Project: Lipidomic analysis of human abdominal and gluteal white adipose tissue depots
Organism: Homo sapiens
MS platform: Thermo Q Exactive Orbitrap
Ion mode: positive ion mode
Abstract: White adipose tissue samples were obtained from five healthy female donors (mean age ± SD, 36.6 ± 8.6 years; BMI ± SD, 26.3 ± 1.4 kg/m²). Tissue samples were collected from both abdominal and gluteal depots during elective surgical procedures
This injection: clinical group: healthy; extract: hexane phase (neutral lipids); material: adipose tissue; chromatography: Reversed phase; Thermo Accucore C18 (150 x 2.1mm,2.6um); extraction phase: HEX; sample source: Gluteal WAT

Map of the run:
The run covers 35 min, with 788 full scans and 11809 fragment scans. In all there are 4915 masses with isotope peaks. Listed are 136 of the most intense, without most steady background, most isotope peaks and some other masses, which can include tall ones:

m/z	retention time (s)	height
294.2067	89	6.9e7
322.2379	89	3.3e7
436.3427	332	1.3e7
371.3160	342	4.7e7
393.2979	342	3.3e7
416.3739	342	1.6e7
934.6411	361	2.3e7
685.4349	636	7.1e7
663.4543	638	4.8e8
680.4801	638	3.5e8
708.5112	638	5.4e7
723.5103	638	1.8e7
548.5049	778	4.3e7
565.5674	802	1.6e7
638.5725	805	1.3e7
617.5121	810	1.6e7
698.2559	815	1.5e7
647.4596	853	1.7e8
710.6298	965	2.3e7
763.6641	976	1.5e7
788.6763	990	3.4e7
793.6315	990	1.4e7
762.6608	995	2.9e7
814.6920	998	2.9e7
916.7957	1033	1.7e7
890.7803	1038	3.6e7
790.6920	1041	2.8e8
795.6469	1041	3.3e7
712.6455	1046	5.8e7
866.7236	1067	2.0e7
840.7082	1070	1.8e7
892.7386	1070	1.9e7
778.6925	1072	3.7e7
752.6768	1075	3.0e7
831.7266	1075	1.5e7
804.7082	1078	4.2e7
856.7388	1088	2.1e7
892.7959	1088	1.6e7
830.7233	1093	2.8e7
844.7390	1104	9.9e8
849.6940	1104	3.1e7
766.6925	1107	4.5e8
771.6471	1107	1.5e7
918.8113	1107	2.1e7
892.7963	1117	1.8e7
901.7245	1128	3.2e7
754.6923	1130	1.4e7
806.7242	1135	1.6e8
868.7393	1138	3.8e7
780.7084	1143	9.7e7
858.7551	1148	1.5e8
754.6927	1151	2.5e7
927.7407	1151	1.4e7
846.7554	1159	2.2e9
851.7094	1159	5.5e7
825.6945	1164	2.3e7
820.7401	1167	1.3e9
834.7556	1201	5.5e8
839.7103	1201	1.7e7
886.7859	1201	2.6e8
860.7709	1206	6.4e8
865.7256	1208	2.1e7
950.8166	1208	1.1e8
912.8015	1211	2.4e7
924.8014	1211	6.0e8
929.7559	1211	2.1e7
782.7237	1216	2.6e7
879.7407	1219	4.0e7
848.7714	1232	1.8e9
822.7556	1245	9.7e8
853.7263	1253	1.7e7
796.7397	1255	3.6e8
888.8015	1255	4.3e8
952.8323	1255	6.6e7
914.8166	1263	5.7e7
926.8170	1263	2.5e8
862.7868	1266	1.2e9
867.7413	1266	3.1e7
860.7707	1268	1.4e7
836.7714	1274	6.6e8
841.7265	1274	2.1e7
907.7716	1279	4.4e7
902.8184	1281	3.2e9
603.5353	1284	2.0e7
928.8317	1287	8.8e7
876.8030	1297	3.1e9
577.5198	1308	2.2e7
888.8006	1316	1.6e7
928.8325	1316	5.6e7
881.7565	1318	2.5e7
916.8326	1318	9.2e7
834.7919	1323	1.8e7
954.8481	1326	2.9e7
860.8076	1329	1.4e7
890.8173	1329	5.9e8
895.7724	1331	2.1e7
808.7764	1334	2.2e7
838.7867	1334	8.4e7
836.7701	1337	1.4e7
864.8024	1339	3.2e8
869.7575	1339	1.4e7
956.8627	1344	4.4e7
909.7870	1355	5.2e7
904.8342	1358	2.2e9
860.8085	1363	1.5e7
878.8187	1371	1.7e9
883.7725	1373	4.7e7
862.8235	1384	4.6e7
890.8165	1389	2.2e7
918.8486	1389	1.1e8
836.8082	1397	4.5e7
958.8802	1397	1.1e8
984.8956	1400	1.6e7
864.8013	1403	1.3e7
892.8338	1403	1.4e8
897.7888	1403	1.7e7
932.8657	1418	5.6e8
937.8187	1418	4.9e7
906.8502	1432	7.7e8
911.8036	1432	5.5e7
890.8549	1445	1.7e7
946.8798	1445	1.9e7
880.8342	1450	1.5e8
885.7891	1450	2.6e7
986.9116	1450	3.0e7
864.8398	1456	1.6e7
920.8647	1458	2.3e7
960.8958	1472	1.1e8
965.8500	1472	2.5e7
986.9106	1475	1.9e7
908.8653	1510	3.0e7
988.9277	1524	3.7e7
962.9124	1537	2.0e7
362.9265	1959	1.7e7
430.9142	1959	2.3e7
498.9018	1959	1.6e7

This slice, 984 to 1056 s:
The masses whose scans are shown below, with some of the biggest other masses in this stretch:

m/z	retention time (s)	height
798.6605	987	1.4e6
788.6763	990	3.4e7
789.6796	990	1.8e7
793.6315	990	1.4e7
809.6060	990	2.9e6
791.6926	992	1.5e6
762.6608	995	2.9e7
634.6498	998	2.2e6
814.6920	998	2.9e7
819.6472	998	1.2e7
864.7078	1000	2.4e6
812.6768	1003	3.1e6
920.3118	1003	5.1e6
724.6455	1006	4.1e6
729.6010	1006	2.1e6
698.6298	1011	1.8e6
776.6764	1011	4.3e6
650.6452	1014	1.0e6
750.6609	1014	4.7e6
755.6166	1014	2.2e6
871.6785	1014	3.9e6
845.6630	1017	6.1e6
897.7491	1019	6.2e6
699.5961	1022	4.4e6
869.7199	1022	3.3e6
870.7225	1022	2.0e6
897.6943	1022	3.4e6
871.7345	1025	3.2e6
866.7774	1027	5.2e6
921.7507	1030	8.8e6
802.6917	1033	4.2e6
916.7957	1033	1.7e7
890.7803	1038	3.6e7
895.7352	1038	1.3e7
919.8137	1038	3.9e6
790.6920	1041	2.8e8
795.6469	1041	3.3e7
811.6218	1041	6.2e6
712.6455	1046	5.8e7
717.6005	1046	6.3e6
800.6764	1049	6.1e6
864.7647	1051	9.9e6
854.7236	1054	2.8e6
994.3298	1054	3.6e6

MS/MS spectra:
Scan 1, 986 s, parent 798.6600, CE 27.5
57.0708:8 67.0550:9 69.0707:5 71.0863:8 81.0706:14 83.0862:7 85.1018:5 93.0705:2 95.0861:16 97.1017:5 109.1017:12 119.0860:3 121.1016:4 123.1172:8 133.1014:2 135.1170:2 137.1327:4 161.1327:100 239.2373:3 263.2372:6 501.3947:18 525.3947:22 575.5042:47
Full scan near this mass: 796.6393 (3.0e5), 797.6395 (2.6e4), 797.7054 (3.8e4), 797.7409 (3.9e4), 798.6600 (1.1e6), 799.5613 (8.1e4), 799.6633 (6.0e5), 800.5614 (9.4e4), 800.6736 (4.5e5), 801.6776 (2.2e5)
Tentative composition C50H88NO6+.
Peak assignments:
- 575.5042: C37H67O4+
- 525.3947: C34H53O4+
- 501.3947: C32H53O4+
- 263.2372: C18H31O+
- 161.1327: C12H17+
- 109.1017: C8H13+
- 97.1017: C7H13+
- 95.0861: C7H11+
- 85.1018: C6H13+
- 83.0862: C6H11+
- 81.0706: C6H9+
- 71.0863: C5H11+
- 69.0707: C5H9+
- 67.0550: C5H7+
- 57.0708: C4H9+

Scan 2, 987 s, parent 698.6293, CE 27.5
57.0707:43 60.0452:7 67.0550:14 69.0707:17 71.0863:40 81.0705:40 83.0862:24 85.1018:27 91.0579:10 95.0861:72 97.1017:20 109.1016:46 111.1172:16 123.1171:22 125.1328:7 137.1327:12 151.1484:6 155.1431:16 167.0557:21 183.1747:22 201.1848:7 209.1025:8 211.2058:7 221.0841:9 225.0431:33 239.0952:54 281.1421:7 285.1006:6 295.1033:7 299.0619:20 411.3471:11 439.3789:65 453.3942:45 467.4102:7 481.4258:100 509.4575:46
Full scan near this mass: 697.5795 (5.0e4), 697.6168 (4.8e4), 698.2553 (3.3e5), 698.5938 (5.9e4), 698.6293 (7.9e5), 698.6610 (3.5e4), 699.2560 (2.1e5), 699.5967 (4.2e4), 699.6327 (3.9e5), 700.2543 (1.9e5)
The ion is C42H84NO6+. Confidence 1.00. Likely class: Glycerolipids.
Peak assignments:
- 509.4575: C32H61O4+
- 481.4258: C30H57O4+
- 467.4102: C29H55O4+
- 453.3942: C28H53O4+
- 439.3789: C27H51O4+
- 211.2058: C14H27O+
- 209.1025: C8H17O6+
- 201.1848: C12H25O2+
- 183.1747: C12H23O+
- 167.0557: C5H11O6+
- 155.1431: C10H19O+
- 151.1484: C11H19+
- 137.1327: C10H17+
- 125.1328: C9H17+
- 111.1172: C8H15+
- 109.1016: C8H13+
- 97.1017: C7H13+
- 95.0861: C7H11+
- 85.1018: C6H13+
- 83.0862: C6H11+
- 81.0705: C6H9+
- 71.0863: C5H11+
- 69.0707: C5H9+
- 67.0550: C5H7+
- 57.0707: C4H9+

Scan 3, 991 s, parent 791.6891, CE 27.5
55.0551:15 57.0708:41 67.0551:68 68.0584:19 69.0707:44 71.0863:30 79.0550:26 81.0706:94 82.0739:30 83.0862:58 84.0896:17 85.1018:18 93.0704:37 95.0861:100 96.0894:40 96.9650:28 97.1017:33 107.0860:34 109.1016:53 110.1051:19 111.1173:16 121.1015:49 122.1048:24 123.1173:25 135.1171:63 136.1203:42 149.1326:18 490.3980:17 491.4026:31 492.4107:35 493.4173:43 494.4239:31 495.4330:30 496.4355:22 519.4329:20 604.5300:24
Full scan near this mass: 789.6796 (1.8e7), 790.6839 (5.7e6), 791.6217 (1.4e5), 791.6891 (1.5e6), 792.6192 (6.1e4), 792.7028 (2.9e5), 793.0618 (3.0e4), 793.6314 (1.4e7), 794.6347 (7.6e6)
The ion is C48H91N2O6+. Another ion of the same compound would help confirm this. Confidence 0.93.
Peak assignments:
- 494.4239: C30H56NO4+
- 111.1173: C8H15+
- 109.1016: C8H13+
- 107.0860: C8H11+
- 97.1017: C7H13+
- 95.0861: C7H11+
- 93.0704: C7H9+
- 85.1018: C6H13+
- 83.0862: C6H11+
- 81.0706: C6H9+
- 79.0550: C6H7+
- 71.0863: C5H11+
- 69.0707: C5H9+
- 67.0551: C5H7+
- 57.0708: C4H9+
- 55.0551: C4H7+

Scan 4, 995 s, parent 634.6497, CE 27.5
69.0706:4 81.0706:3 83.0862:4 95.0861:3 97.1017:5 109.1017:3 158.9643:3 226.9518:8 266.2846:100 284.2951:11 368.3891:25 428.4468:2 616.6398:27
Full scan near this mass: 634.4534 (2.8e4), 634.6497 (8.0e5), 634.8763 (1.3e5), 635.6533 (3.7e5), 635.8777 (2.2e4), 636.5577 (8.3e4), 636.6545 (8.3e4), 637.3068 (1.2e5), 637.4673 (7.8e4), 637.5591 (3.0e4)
The ion is C42H84NO2+. Confidence 1.00.
Peak assignments:
- 616.6398: C42H82NO+ (loss of H2O)
- 368.3891: C24H50NO+
- 284.2951: C18H38NO+
- 266.2846: C18H36N+
- 97.1017: C7H13+
- 69.0706: C5H9+

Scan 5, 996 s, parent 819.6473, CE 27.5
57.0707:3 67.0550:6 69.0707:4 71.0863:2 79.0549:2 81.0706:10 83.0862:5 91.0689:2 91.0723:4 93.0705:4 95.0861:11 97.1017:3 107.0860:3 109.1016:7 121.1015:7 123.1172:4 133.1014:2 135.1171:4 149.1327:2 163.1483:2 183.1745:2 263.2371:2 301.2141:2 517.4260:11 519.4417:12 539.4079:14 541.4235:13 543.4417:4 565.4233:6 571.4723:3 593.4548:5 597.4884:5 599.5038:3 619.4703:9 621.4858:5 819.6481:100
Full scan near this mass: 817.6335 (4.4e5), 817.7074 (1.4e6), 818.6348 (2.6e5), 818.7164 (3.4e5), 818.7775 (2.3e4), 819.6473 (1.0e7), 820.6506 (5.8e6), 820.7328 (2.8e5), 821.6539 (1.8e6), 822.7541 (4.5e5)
Tentative composition C51H88NaO6+.
Peak assignments:
- 819.6481: precursor
- 621.4858: C39H66NaO4+
- 619.4703: C39H64NaO4+
- 593.4548: C37H62NaO4+
- 571.4723: C35H64NaO4+
- 565.4233: C35H58NaO4+
- 541.4235: C33H58NaO4+
- 539.4079: C33H56NaO4+
- 301.2141: C18H30NaO2+
- 263.2371: C18H31O+
- 183.1745: C12H23O+
- 163.1483: C12H19+
- 133.1014: C10H13+
- 109.1016: C8H13+
- 107.0860: C8H11+
- 97.1017: C7H13+
- 95.0861: C7H11+
- 93.0705: C7H9+
- 83.0862: C6H11+
- 81.0706: C6H9+
- 79.0549: C6H7+
- 71.0863: C5H11+
- 69.0707: C5H9+
- 67.0550: C5H7+
- 57.0707: C4H9+

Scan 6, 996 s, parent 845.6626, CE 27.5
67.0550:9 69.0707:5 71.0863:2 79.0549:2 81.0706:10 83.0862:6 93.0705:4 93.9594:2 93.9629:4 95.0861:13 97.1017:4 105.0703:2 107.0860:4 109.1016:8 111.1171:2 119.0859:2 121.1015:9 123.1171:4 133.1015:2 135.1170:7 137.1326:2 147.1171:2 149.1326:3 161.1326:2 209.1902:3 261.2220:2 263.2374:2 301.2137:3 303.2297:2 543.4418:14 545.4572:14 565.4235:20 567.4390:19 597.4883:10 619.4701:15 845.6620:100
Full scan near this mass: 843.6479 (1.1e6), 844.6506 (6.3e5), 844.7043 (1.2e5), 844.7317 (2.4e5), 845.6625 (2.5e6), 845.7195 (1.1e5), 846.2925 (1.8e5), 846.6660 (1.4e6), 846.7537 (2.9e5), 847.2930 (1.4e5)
Ion C53H90NaO6+, likely [M+Na]+ of C53H90O6; structure open. Confidence 0.92.
Peak assignments:
- 845.6620: precursor
- 567.4390: C35H60NaO4+
- 565.4235: C35H58NaO4+
- 303.2297: C18H32NaO2+
- 263.2374: C18H31O+
- 261.2220: C18H29O+
- 209.1902: C14H25O+
- 161.1326: C12H17+
- 147.1171: C11H15+
- 137.1326: C10H17+
- 133.1015: C10H13+
- 119.0859: C9H11+
- 111.1171: C8H15+
- 109.1016: C8H13+
- 107.0860: C8H11+
- 105.0703: C8H9+
- 97.1017: C7H13+
- 95.0861: C7H11+
- 93.0705: C7H9+
- 83.0862: C6H11+
- 81.0706: C6H9+
- 79.0549: C6H7+
- 71.0863: C5H11+
- 69.0707: C5H9+
- 67.0550: C5H7+

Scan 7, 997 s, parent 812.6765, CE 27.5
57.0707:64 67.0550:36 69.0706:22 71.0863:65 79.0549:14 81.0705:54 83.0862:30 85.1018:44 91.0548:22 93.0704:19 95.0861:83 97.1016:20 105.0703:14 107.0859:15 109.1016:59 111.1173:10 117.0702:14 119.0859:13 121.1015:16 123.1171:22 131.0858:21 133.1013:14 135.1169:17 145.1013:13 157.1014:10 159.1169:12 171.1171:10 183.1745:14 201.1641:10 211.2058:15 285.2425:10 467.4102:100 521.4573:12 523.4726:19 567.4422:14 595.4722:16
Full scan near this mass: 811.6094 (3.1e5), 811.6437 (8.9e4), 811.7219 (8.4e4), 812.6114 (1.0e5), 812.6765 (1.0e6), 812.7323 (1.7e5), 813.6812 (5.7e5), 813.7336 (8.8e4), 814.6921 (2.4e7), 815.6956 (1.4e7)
[M+NH4]+ of TG 48:6, C51H86O6 (rule-based lipid annotation).
Peak assignments:
- 567.4422: C37H59O4+
- 523.4726: C33H63O4+
- 521.4573: C33H61O4+
- 467.4102: C29H55O4+
- 211.2058: C14H27O+
- 201.1641: C15H21+
- 183.1745: C12H23O+
- 171.1171: C13H15+
- 159.1169: C12H15+
- 157.1014: C12H13+
- 145.1013: C11H13+
- 133.1013: C10H13+
- 131.0858: C10H11+
- 119.0859: C9H11+
- 117.0702: C9H9+
- 111.1173: C8H15+
- 109.1016: C8H13+
- 107.0859: C8H11+
- 105.0703: C8H9+
- 97.1016: C7H13+
- 95.0861: C7H11+
- 93.0704: C7H9+
- 91.0548: C7H7+
- 85.1018: C6H13+
- 83.0862: C6H11+
- 81.0705: C6H9+
- 79.0549: C6H7+
- 71.0863: C5H11+
- 69.0706: C5H9+
- 67.0550: C5H7+
- 57.0707: C4H9+

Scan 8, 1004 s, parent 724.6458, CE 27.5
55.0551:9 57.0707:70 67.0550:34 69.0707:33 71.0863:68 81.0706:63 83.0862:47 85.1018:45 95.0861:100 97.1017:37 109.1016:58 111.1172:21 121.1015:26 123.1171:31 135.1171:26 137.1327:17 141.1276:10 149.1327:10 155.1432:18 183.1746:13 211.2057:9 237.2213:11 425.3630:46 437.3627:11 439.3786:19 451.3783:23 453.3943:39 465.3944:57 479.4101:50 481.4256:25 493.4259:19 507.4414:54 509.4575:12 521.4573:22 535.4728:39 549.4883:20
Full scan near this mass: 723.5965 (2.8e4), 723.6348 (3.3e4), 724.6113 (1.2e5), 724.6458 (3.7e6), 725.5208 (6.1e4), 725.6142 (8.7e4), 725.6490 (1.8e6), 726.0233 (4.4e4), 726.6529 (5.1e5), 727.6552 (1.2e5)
Level 3: TG 41:1 | C44H82O6 | [M+NH4]+. Sum composition; the individual chains are not resolved.
Peak assignments:
- 549.4883: C35H65O4+
- 535.4728: C34H63O4+
- 521.4573: C33H61O4+
- 509.4575: C32H61O4+
- 507.4414: C32H59O4+
- 493.4259: C31H57O4+
- 481.4256: C30H57O4+
- 479.4101: C30H55O4+
- 465.3944: C29H53O4+
- 453.3943: C28H53O4+
- 439.3786: C27H51O4+
- 425.3630: C26H49O4+
- 237.2213: C16H29O+
- 211.2057: C14H27O+
- 183.1746: C12H23O+
- 155.1432: C10H19O+
- 141.1276: C9H17O+
- 137.1327: C10H17+
- 111.1172: C8H15+
- 109.1016: C8H13+
- 97.1017: C7H13+
- 95.0861: C7H11+
- 85.1018: C6H13+
- 83.0862: C6H11+
- 81.0706: C6H9+
- 71.0863: C5H11+
- 69.0707: C5H9+
- 67.0550: C5H7+
- 57.0707: C4H9+
- 55.0551: C4H7+

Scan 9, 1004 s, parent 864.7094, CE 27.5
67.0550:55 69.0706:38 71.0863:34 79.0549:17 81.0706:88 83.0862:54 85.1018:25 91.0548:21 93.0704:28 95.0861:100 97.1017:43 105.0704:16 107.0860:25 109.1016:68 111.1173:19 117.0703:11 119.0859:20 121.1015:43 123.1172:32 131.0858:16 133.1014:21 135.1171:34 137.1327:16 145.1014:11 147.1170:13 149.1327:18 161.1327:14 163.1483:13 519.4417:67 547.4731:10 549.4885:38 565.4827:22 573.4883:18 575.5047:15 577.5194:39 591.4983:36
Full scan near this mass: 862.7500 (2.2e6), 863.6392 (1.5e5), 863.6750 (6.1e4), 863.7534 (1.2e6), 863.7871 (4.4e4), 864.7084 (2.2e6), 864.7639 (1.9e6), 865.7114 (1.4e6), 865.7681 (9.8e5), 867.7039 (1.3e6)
Level 3: TG 52:8 | C55H90O6 | [M+NH4]+.
Peak assignments:
- 575.5047: C37H67O4+
- 573.4883: C37H65O4+
- 549.4885: C35H65O4+
- 547.4731: C35H63O4+
- 519.4417: C33H59O4+
- 163.1483: C12H19+
- 161.1327: C12H17+
- 147.1170: C11H15+
- 145.1014: C11H13+
- 137.1327: C10H17+
- 133.1014: C10H13+
- 131.0858: C10H11+
- 119.0859: C9H11+
- 117.0703: C9H9+
- 111.1173: C8H15+
- 109.1016: C8H13+
- 107.0860: C8H11+
- 105.0704: C8H9+
- 97.1017: C7H13+
- 95.0861: C7H11+
- 93.0704: C7H9+
- 91.0548: C7H7+
- 85.1018: C6H13+
- 83.0862: C6H11+
- 81.0706: C6H9+
- 79.0549: C6H7+
- 71.0863: C5H11+
- 69.0706: C5H9+
- 67.0550: C5H7+

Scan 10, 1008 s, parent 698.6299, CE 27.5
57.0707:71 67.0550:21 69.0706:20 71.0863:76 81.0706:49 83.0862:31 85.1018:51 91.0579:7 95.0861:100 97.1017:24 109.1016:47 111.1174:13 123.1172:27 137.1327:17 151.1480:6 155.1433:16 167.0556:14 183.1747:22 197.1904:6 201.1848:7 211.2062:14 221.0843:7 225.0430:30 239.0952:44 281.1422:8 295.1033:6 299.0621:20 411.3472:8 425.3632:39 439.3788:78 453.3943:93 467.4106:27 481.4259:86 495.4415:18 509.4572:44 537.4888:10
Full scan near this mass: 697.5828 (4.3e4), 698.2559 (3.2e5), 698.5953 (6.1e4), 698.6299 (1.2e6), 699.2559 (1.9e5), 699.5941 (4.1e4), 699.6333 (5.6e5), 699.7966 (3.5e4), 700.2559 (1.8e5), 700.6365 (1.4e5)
The ion is C42H84NO6+. Confidence 1.00.
Peak assignments:
- 537.4888: C34H65O4+
- 509.4572: C32H61O4+
- 495.4415: C31H59O4+
- 481.4259: C30H57O4+
- 467.4106: C29H55O4+
- 453.3943: C28H53O4+
- 439.3788: C27H51O4+
- 425.3632: C26H49O4+
- 211.2062: C14H27O+
- 201.1848: C12H25O2+
- 197.1904: C13H25O+
- 183.1747: C12H23O+
- 167.0556: C5H11O6+
- 155.1433: C10H19O+
- 151.1480: C11H19+
- 137.1327: C10H17+
- 111.1174: C8H15+
- 109.1016: C8H13+
- 97.1017: C7H13+
- 95.0861: C7H11+
- 85.1018: C6H13+
- 83.0862: C6H11+
- 81.0706: C6H9+
- 71.0863: C5H11+
- 69.0706: C5H9+
- 67.0550: C5H7+
- 57.0707: C4H9+

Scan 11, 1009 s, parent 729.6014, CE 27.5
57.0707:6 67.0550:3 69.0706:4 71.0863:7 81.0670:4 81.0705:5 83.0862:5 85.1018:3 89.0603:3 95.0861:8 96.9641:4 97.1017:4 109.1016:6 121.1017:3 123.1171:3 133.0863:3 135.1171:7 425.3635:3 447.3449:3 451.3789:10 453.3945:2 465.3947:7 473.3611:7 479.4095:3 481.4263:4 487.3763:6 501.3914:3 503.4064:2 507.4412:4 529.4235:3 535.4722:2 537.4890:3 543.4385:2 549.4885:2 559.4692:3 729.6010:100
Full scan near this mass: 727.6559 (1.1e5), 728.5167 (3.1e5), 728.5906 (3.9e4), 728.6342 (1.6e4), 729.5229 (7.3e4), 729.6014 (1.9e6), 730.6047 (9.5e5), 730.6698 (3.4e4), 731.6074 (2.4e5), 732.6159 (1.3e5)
Appears at about the same time as scan 8, and together they fit one molecule, C44H82O6, as [M+NH4]+ there and [M+Na]+ here. That would make the ion C44H82NaO6+.
Peak assignments:
- 729.6010: precursor
- 535.4722: C32H64NaO4+
- 529.4235: C32H58NaO4+
- 487.3763: C29H52NaO4+
- 479.4095: C28H56NaO4+
- 473.3611: C28H50NaO4+
- 447.3449: C26H48NaO4+
- 425.3635: C26H49O4+
- 109.1016: C8H13+
- 97.1017: C7H13+
- 95.0861: C7H11+
- 85.1018: C6H13+
- 83.0862: C6H11+
- 81.0705: C6H9+
- 71.0863: C5H11+
- 69.0706: C5H9+
- 67.0550: C5H7+
- 57.0707: C4H9+

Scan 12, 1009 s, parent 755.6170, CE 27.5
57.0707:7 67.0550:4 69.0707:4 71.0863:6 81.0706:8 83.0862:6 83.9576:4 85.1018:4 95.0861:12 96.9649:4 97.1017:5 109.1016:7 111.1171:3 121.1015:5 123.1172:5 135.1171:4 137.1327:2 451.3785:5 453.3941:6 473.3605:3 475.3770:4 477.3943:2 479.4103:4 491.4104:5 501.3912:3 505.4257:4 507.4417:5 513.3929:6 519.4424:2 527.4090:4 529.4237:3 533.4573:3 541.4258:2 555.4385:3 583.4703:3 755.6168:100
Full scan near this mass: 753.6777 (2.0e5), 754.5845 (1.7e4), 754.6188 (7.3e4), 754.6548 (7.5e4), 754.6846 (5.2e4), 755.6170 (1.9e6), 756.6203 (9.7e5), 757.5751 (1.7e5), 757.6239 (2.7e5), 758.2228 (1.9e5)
Tentative composition C46H84NaO6+.
Peak assignments:
- 755.6168: precursor
- 583.4703: C36H64NaO4+
- 541.4258: C33H58NaO4+
- 529.4237: C32H58NaO4+
- 527.4090: C32H56NaO4+
- 519.4424: C33H59O4+
- 513.3929: C31H54NaO4+
- 475.3770: C28H52NaO4+
- 473.3605: C28H50NaO4+
- 453.3941: C26H54NaO4+
- 137.1327: C10H17+
- 111.1171: C8H15+
- 109.1016: C8H13+
- 97.1017: C7H13+
- 95.0861: C7H11+
- 85.1018: C6H13+
- 83.0862: C6H11+
- 81.0706: C6H9+
- 71.0863: C5H11+
- 69.0707: C5H9+
- 67.0550: C5H7+
- 57.0707: C4H9+

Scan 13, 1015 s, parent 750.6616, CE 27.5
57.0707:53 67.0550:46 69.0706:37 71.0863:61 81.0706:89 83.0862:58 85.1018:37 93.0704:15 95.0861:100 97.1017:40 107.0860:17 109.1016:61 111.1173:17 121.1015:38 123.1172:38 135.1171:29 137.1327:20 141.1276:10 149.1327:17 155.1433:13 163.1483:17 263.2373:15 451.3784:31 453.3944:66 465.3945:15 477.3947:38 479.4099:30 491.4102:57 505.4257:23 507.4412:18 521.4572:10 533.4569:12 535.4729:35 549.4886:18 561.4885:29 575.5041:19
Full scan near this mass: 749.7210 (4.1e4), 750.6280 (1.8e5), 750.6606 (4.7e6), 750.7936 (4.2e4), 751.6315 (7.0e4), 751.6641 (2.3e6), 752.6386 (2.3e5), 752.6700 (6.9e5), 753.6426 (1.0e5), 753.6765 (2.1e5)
[M+NH4]+ of TG 43:2, C46H84O6 (rule-based lipid annotation).
Peak assignments:
- 575.5041: C37H67O4+
- 561.4885: C36H65O4+
- 549.4886: C35H65O4+
- 535.4729: C34H63O4+
- 533.4569: C34H61O4+
- 521.4572: C33H61O4+
- 507.4412: C32H59O4+
- 505.4257: C32H57O4+
- 491.4102: C31H55O4+
- 479.4099: C30H55O4+
- 477.3947: C30H53O4+
- 465.3945: C29H53O4+
- 453.3944: C28H53O4+
- 263.2373: C18H31O+
- 163.1483: C12H19+
- 155.1433: C10H19O+
- 141.1276: C9H17O+
- 137.1327: C10H17+
- 111.1173: C8H15+
- 109.1016: C8H13+
- 107.0860: C8H11+
- 97.1017: C7H13+
- 95.0861: C7H11+
- 93.0704: C7H9+
- 85.1018: C6H13+
- 83.0862: C6H11+
- 81.0706: C6H9+
- 71.0863: C5H11+
- 69.0706: C5H9+
- 67.0550: C5H7+
- 57.0707: C4H9+

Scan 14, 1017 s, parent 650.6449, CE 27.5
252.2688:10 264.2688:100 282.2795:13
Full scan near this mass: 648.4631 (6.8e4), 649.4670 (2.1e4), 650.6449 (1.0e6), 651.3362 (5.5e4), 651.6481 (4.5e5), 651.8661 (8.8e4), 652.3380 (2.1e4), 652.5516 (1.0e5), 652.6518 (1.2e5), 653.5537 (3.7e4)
[M+H]+ of Cer 18:1;O2/24:0, C42H83NO3 (rule-based lipid annotation). Double-bond positions are not determined.
Peak assignments:
- 282.2795: C18H36NO+
- 264.2688: C18H34N+
- 252.2688: C17H34N+

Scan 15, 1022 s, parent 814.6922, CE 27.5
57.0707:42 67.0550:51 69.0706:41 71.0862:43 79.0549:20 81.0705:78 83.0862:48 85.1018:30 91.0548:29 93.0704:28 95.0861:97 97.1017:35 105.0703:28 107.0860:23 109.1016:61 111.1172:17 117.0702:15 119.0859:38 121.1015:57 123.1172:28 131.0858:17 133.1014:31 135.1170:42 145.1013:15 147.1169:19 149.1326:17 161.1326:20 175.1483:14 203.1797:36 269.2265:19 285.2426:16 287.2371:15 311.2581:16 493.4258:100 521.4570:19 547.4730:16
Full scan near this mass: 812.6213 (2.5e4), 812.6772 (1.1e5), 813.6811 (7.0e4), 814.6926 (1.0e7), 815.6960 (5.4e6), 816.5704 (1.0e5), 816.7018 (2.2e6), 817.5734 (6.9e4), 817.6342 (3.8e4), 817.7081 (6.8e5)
Ion C51H92NO6+, likely [M+NH4]+ of C51H88O6; structure open. Confidence 0.97. Likely class: Glycerolipids.
Peak assignments:
- 547.4730: C35H63O4+
- 521.4570: C33H61O4+
- 493.4258: C31H57O4+
- 203.1797: C15H23+
- 175.1483: C13H19+
- 161.1326: C12H17+
- 147.1169: C11H15+
- 145.1013: C11H13+
- 133.1014: C10H13+
- 131.0858: C10H11+
- 119.0859: C9H11+
- 117.0702: C9H9+
- 111.1172: C8H15+
- 109.1016: C8H13+
- 107.0860: C8H11+
- 105.0703: C8H9+
- 97.1017: C7H13+
- 95.0861: C7H11+
- 93.0704: C7H9+
- 91.0548: C7H7+
- 85.1018: C6H13+
- 83.0862: C6H11+
- 81.0705: C6H9+
- 79.0549: C6H7+
- 71.0862: C5H11+
- 69.0706: C5H9+
- 67.0550: C5H7+
- 57.0707: C4H9+

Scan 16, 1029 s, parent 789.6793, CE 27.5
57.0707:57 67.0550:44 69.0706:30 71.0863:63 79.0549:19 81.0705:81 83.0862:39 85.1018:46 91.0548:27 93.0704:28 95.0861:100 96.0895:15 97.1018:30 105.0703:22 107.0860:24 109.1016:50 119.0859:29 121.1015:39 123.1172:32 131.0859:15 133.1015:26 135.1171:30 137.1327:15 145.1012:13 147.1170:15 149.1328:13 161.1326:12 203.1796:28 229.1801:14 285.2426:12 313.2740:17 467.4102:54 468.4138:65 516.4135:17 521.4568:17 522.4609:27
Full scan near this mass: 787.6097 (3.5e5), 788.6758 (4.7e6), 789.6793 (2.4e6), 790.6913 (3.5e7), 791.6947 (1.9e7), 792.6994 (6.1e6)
Tentative composition C49H90NO6+.

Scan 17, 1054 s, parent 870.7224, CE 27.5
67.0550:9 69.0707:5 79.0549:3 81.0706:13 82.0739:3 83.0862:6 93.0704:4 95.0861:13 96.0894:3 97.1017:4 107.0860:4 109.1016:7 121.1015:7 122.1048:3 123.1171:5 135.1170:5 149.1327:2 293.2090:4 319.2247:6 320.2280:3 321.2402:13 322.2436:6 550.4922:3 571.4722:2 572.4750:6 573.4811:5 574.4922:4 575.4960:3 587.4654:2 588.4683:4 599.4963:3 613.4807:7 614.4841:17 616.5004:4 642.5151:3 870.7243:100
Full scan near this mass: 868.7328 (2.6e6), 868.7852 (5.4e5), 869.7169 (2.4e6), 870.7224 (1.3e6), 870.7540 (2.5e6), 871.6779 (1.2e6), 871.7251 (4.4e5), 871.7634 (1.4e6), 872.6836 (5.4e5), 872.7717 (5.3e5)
Tentative composition C53H98NaO7+. What was isolated is the M+1 isotope of that ion. Confidence 0.78. The spectrum may be mixed.

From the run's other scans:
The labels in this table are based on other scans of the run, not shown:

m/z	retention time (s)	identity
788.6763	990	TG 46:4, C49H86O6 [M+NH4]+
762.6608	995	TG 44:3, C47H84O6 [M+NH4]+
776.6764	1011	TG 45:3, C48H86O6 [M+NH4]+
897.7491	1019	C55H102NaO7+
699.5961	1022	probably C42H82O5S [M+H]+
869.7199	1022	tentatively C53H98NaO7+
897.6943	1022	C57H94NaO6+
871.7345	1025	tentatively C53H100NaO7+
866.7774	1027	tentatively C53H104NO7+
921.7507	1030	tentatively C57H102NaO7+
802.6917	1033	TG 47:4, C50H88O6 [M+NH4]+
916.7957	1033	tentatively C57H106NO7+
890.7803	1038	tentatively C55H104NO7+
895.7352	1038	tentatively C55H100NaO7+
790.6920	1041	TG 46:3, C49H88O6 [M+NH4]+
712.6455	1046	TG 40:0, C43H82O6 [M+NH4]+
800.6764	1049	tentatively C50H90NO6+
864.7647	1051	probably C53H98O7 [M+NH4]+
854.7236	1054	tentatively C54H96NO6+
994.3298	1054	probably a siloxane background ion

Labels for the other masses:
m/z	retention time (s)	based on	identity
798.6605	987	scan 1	tentatively C50H88NO6+
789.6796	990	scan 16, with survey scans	probably an isotope peak of 788.6763
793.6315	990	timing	probably [M+Na]+ of the molecule that gives 788.6763 (TG 46:4)
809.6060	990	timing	probably [M+K]+ of the molecule that gives 788.6763 (TG 46:4)
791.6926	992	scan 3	probably C48H91N2O6+
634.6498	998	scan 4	C42H84NO2+
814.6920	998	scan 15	probably C51H88O6 [M+NH4]+
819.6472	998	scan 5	tentatively C51H88NaO6+
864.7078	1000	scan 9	TG 52:8, C55H90O6 [M+NH4]+
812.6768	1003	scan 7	TG 48:6, C51H86O6 [M+NH4]+
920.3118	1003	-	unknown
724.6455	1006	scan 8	TG 41:1, C44H82O6 [M+NH4]+
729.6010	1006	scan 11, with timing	probably [M+Na]+ of the molecule that gives 724.6455 (TG 41:1)
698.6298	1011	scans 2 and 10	C42H84NO6+
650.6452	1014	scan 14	Cer 18:1;O2/24:0, C42H83NO3 [M+H]+
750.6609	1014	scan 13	TG 43:2, C46H84O6 [M+NH4]+
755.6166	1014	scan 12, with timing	probably [M+Na]+ of the molecule that gives 750.6609 (TG 43:2)
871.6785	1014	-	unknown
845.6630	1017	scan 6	probably C53H90O6 [M+Na]+
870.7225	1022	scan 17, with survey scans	probably an isotope peak of 869.7199
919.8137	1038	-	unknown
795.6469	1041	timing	probably [M+Na]+ of the molecule that gives 790.6920 (TG 46:3)
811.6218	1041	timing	probably [M+K]+ of the molecule that gives 790.6920 (TG 46:3)
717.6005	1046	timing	probably [M+Na]+ of the molecule that gives 712.6455 (TG 40:0)

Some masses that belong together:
- At 990 s, 3 masses probably come from one molecule, TG 46:4 (C49H86O6): 788.6763 [M+NH4]+, 793.6315 [M+Na]+ and 809.6060 [M+K]+.
- At 1006 s, 2 masses probably come from one molecule, TG 41:1 (C44H82O6): 724.6455 [M+NH4]+ and 729.6010 [M+Na]+.
- At 1014 s, 2 masses probably come from one molecule, TG 43:2 (C46H84O6): 750.6609 [M+NH4]+ and 755.6166 [M+Na]+.
- At 1041 s, 3 masses probably come from one molecule, TG 46:3 (C49H88O6): 790.6920 [M+NH4]+, 795.6469 [M+Na]+ and 811.6218 [M+K]+.
- At 1046 s, 2 masses probably come from one molecule, TG 40:0 (C43H82O6): 712.6455 [M+NH4]+ and 717.6005 [M+Na]+.